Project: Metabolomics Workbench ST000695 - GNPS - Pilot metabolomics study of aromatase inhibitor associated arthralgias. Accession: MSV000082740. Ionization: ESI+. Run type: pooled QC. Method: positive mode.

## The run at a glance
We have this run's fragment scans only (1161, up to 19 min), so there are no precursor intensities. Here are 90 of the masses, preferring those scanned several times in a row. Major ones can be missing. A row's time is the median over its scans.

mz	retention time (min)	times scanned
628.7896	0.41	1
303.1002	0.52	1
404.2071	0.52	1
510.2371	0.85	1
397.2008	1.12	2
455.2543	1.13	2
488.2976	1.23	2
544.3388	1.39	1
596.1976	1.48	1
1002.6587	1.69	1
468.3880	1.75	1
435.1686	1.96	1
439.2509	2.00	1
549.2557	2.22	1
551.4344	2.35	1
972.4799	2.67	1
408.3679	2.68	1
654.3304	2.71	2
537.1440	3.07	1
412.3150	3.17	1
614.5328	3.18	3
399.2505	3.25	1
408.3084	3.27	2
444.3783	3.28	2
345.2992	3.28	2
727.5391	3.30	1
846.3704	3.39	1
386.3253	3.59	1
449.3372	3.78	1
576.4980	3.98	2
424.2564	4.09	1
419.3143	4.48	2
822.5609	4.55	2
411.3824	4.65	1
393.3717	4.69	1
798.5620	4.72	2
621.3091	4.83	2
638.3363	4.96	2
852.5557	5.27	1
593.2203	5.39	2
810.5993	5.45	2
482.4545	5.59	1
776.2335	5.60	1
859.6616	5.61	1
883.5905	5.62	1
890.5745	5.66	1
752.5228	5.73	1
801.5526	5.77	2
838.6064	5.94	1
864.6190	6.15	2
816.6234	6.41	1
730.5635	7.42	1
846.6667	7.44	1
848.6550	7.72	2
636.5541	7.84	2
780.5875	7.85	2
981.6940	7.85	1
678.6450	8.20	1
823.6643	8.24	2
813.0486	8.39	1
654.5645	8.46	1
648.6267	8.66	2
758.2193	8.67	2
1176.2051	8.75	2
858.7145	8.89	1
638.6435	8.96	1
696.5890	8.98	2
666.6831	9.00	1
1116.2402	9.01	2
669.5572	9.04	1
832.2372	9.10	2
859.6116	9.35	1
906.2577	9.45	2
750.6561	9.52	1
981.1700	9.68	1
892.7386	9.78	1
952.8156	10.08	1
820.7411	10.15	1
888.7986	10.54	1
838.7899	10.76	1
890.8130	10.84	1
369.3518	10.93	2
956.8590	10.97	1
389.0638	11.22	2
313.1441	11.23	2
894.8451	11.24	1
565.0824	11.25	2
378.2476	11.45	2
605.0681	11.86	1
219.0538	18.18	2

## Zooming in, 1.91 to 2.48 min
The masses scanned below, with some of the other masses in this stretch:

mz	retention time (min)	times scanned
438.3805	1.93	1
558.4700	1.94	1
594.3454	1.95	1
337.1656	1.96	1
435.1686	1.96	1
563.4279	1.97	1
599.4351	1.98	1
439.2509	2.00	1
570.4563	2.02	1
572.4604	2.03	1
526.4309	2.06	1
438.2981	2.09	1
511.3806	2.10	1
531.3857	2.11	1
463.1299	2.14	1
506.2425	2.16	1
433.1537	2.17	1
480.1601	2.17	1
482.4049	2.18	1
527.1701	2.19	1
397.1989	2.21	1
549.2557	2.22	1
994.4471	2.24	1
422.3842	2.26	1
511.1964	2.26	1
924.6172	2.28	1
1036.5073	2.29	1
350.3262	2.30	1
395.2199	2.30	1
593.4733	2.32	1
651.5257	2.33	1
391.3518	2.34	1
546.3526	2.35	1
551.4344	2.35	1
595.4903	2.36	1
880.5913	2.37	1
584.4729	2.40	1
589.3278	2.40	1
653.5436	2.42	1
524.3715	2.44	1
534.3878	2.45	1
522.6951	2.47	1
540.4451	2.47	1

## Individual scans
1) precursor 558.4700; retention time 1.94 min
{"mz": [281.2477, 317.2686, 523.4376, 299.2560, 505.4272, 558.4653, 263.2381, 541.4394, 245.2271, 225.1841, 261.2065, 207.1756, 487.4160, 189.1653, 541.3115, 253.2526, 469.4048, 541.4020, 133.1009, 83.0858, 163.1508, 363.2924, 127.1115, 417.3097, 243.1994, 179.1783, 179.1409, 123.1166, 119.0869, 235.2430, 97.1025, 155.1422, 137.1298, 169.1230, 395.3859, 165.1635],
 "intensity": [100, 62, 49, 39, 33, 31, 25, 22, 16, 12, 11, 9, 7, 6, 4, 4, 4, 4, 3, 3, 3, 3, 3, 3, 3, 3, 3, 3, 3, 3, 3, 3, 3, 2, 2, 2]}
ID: Tentative composition C32H64NO6+. Estimated probability 0.89.
Peaks:
523.4376: C32H59O5+ (loss of H2O + NH3)
505.4272: C32H57O4+ (loss of 2 H2O + NH3)
487.4160: C32H55O3+
317.2686: C18H37O4+
281.2477: C18H33O2+
263.2381: C18H31O+
261.2065: C14H29O4+
253.2526: C17H33O+
245.2271: C18H29+
225.1841: C14H25O2+
207.1756: C14H23O+
189.1653: C14H21+

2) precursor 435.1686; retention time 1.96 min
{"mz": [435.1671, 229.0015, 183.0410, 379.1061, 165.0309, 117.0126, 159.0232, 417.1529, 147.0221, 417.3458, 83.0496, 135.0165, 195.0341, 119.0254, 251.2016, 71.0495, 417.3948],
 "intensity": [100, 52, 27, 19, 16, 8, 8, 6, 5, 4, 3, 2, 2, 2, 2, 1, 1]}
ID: C19H33O7P2+; most likely C19H32O7P2 as [M+H]+. No structure assigned. Estimated probability 0.80.
Peaks:
435.1671: precursor
379.1061: C15H25O7P2+ (loss of C4H8)
229.0015: C5H11O6P2+
165.0309: C5H10O4P+
83.0496: C5H7O+
Ranked candidates for C19H32O7P2 [M+H]+:
CC(C)(C)c1ccc(OP2OCC(CO)(COP(O)O)CO2)c(C(C)(C)C)c1 (in silico), p=0.18
not listed, p=0.82

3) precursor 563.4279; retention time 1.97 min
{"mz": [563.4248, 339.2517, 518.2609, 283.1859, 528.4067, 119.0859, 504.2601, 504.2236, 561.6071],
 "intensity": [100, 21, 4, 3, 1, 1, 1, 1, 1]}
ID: Tentative composition C32H60NaO6+. Another ion of the same compound would help confirm this. Estimated probability 0.87.
Peaks:
563.4248: precursor
119.0859: C9H11+

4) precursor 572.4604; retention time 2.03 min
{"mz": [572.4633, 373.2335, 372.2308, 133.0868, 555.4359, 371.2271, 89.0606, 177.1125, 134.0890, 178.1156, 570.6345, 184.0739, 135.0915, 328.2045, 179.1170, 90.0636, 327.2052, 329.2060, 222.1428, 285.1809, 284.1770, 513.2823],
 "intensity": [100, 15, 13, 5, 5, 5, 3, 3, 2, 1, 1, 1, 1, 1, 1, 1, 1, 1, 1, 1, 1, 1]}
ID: Losses from the precursor: NH3 to 555.4359. Fragments with one fitting formula: 135.0915 C8H11N2+, 133.0868 C6H13O3+, 89.0606 C4H9O2+. Often a marker: 133.0868 (polyethylene glycol unit), 89.0606 (polyethylene glycol unit); isomers are possible. No formula scored well. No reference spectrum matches.

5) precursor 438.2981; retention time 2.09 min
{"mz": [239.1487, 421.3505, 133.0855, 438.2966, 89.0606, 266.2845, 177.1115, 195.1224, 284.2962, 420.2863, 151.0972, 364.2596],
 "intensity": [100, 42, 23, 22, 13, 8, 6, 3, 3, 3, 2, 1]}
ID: Tentative composition C21H45NO6P+.

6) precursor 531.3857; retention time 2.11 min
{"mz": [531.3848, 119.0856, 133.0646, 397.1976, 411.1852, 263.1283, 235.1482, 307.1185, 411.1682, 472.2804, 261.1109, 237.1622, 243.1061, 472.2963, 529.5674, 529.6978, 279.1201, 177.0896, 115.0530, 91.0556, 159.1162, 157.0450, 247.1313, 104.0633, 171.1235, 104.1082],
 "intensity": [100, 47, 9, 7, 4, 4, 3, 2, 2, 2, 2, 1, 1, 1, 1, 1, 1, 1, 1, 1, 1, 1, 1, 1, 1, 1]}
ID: C27H56NaO8+; most likely C27H56O8 as [M+Na]+. No structure assigned. Estimated probability 0.85. Class: Organooxygen compounds. Another ion of the same compound would help confirm this.
Peaks:
531.3848: precursor
133.0646: C9H9O+
119.0856: C9H11+

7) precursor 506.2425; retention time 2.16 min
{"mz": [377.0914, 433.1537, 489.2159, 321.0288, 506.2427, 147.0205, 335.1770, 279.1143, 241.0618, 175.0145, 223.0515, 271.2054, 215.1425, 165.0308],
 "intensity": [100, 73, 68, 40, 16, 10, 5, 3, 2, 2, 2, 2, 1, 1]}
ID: C23H42NO7P2+; most likely C23H38O7P2 as [M+NH4]+. No structure assigned. Estimated probability 0.81.
Peaks:
506.2427: precursor
489.2159: C23H39O7P2+ (loss of NH3)
433.1537: C19H31O7P2+ (loss of C4H11N)
377.0914: C15H23O7P2+ (loss of C8H19N)
321.0288: C11H15O7P2+ (loss of C12H27N)
147.0205: C5H8O3P+
Ranked candidates for C23H38O7P2 [M+NH4]+:
CC(C)(C)c1cc(C(C)(C)C)c(OP2OCC3(CO2)COP(=O)(O)OC3)c(C(C)(C)C)c1 (in silico), p=0.18
not listed, p=0.82

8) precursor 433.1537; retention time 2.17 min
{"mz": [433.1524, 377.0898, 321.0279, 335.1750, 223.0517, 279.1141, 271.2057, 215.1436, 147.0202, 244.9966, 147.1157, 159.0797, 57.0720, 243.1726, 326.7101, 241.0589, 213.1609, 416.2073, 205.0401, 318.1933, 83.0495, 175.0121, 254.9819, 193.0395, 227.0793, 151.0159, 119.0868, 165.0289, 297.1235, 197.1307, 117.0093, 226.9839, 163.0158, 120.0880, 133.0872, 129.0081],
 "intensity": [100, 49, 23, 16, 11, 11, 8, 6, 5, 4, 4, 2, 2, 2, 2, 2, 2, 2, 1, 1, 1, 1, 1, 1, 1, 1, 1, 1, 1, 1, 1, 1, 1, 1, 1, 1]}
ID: Formula candidates: C20H25N4O5S+, score 0.19. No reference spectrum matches.

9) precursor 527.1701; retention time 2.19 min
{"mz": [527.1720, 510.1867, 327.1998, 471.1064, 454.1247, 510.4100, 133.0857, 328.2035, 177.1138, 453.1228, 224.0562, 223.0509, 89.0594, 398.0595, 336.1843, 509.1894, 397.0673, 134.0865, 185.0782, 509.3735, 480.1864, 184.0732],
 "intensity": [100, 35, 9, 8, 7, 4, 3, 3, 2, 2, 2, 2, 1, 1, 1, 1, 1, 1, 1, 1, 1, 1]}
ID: Elutes with scan 7, and together they fit one molecule, C23H38O7P2, as [M+NH4]+ there and [M+K]+ here. The ion is then C23H38KO7P2+.

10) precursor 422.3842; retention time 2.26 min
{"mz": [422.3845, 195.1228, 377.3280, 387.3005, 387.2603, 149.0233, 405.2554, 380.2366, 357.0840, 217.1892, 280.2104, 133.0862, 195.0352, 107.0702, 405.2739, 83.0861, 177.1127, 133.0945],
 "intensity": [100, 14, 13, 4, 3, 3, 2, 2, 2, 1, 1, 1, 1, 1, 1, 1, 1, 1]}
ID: Tentatively 2-[2-[2-(2-pentadecoxyethoxy)ethoxy]ethoxy]ethanol, CCCCCCCCCCCCCCCOCCOCCOCCOCCO or a related isomer (C23H48O5, [M+NH4]+). Estimated probability 0.66.
Peaks:
422.3845: precursor
377.3280: C21H45O5+ (loss of C2H7N)
280.2104: C13H30NO5+ (loss of C10H22)
195.1228: C8H19O5+
107.0702: C4H11O3+
83.0861: C6H11+

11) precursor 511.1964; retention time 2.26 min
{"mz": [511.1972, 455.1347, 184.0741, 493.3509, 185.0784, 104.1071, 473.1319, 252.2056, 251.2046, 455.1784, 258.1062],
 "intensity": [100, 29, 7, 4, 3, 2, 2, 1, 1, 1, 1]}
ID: Tentative composition C23H38NaO7P2+. Another ion of the same compound would help confirm this. Estimated probability 0.70.
Peaks:
511.1972: precursor
455.1347: C19H30NaO7P2+ (loss of C4H8)

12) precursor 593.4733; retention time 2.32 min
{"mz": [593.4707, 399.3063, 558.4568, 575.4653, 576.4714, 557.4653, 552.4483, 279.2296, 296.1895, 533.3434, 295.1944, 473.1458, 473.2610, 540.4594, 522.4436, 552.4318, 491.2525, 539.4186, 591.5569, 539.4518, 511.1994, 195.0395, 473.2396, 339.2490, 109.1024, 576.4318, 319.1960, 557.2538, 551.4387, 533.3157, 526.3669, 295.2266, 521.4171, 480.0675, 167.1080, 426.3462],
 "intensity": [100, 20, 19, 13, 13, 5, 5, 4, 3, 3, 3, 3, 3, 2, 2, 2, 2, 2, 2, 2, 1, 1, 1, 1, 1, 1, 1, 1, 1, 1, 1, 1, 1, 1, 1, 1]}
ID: Losses from the precursor: H2O to 575.4653. Fragments with one fitting formula: 167.1080 C10H15O2+, 109.1024 C8H13+. No formula scored well. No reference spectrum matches.

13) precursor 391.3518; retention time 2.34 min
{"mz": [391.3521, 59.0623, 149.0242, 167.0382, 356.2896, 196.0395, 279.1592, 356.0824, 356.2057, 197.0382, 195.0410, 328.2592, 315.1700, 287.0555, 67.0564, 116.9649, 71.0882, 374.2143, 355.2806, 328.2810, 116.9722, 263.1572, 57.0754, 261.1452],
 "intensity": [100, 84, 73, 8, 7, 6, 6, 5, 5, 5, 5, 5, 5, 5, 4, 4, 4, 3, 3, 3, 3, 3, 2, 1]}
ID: Composition C21H47N2O4+; not identified further. Another ion of the same compound would help confirm this.

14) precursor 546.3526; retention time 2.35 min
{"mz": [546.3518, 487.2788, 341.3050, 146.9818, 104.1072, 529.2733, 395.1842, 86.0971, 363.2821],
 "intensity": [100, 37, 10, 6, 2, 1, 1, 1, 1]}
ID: Probably LPC 18:0, C26H54NO7P, as [M+Na]+. Estimated probability 0.74.
Peaks:
546.3518: precursor
487.2788: C23H45NaO7P+ (loss of C3H9N)
341.3050: C21H41O3+
146.9818: C2H5NaO4P+
104.1072: C5H14NO+

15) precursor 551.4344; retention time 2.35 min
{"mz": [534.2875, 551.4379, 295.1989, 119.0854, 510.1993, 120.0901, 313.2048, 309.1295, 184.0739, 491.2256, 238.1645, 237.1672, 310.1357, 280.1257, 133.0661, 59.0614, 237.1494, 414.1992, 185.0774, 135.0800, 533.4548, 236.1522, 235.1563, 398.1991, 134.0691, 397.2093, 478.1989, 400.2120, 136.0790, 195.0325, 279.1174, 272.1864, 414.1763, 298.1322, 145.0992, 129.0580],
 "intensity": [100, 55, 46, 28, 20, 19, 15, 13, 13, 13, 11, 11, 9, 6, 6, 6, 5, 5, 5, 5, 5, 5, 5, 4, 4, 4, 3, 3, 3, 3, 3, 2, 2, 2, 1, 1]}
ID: Fragments with one fitting formula: 119.0854 C9H11+, 59.0614 C2H7N2+. No formula scored well. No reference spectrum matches.

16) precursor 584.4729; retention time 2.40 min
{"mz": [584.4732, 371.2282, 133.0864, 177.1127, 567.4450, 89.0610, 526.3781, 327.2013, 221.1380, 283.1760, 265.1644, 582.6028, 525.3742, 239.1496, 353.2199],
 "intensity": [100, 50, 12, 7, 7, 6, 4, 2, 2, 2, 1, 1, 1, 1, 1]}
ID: Tentatively CCCCCCCCCCCCCCOCCOCCOCCOCCOCCOCCOCCOCCO or a related isomer (C30H62O9, [M+NH4]+). Estimated probability 0.51. Class: Organooxygen compounds.
Peaks:
584.4732: precursor
567.4450: C30H63O9+ (loss of NH3)
371.2282: C16H35O9+
327.2013: C14H31O8+
177.1127: C8H17O4+
133.0864: C6H13O3+
Ranked candidates for C30H62O9 [M+NH4]+:
CCCCCCCCCCCCCCOCCOCCOCCOCCOCCOCCOCCOCCO, p=0.39
CCCCCCCCCCCCC(C)OCCOCCOCCOCCOCCOCCOCCOCCO (in silico), p=0.05
not listed, p=0.56

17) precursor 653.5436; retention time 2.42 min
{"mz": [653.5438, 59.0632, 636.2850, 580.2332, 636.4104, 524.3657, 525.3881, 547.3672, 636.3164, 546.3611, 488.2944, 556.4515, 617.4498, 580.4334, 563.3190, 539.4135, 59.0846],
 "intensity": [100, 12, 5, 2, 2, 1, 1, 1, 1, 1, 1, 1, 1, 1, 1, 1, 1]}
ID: Tentative composition C38H73N2O6+. Another ion of the same compound would help confirm this.

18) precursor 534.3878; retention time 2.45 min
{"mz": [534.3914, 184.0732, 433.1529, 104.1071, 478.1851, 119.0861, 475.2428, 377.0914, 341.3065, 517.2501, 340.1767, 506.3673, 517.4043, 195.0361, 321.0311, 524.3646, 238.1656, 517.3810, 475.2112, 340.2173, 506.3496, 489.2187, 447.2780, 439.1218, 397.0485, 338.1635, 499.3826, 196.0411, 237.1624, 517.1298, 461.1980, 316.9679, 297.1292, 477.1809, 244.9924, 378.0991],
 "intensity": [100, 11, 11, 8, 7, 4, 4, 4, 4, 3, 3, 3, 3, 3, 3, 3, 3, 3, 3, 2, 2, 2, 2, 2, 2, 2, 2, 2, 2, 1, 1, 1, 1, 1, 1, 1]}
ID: Fragments with one fitting formula: 119.0861 C9H11+, 104.1071 C5H14NO+. Often a marker: 104.1071 (choline); isomers are possible. No formula scored well. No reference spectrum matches.

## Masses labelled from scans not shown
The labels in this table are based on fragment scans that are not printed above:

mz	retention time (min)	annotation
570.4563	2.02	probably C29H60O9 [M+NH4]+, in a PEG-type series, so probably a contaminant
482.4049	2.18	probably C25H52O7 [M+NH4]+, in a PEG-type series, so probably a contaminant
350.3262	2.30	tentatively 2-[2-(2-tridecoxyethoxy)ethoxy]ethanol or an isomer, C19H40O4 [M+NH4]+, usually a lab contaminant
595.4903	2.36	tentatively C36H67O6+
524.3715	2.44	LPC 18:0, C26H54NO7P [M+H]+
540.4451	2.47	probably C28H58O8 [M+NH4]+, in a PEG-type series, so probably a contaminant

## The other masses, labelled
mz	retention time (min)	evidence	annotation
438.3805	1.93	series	probably a PEG-type polymer or detergent, in a series with steps of C2H4O
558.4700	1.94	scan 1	tentatively C32H64NO6+
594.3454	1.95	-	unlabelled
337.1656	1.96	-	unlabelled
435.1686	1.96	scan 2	probably C19H32O7P2 [M+H]+
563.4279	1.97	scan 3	tentatively C32H60NaO6+
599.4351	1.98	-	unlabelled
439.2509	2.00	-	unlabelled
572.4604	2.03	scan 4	unlabelled
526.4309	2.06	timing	probably [M+NH4]+ of the molecule that gives 531.3857 (C27H56O8)
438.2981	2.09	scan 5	tentatively C21H45NO6P+
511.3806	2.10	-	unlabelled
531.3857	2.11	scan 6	probably C27H56O8 [M+Na]+
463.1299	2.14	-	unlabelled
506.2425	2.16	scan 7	probably C23H38O7P2 [M+NH4]+
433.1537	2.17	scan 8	unlabelled
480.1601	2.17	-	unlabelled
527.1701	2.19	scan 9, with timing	probably [M+K]+ of the molecule that gives 506.2425 (C23H38O7P2)
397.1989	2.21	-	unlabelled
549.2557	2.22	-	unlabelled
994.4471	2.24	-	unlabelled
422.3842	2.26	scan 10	tentatively 2-[2-[2-(2-pentadecoxyethoxy)ethoxy]ethoxy]ethanol or an isomer, C23H48O5 [M+NH4]+, usually a lab contaminant
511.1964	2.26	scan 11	tentatively C23H38NaO7P2+
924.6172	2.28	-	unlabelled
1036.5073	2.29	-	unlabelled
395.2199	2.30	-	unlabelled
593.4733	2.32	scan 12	unlabelled
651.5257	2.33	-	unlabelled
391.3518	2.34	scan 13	probably C21H47N2O4+
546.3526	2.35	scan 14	likely LPC 18:0, C26H54NO7P [M+Na]+
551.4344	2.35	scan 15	unlabelled
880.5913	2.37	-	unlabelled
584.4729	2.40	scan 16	tentatively CCCCCCCCCCCCCCOCCOCCOCCOCCOCCOCCOCCOCCO or an isomer, C30H62O9 [M+NH4]+, usually a lab contaminant
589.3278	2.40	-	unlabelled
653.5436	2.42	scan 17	tentatively C38H73N2O6+
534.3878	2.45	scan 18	unlabelled
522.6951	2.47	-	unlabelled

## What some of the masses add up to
- At 2.11 min, 2 masses probably come from one molecule, C27H56O8: 531.3857 [M+Na]+ and 526.4309 [M+NH4]+.
- At 2.16 min, 2 masses probably come from one molecule, C23H38O7P2: 506.2425 [M+NH4]+ and 527.1701 [M+K]+.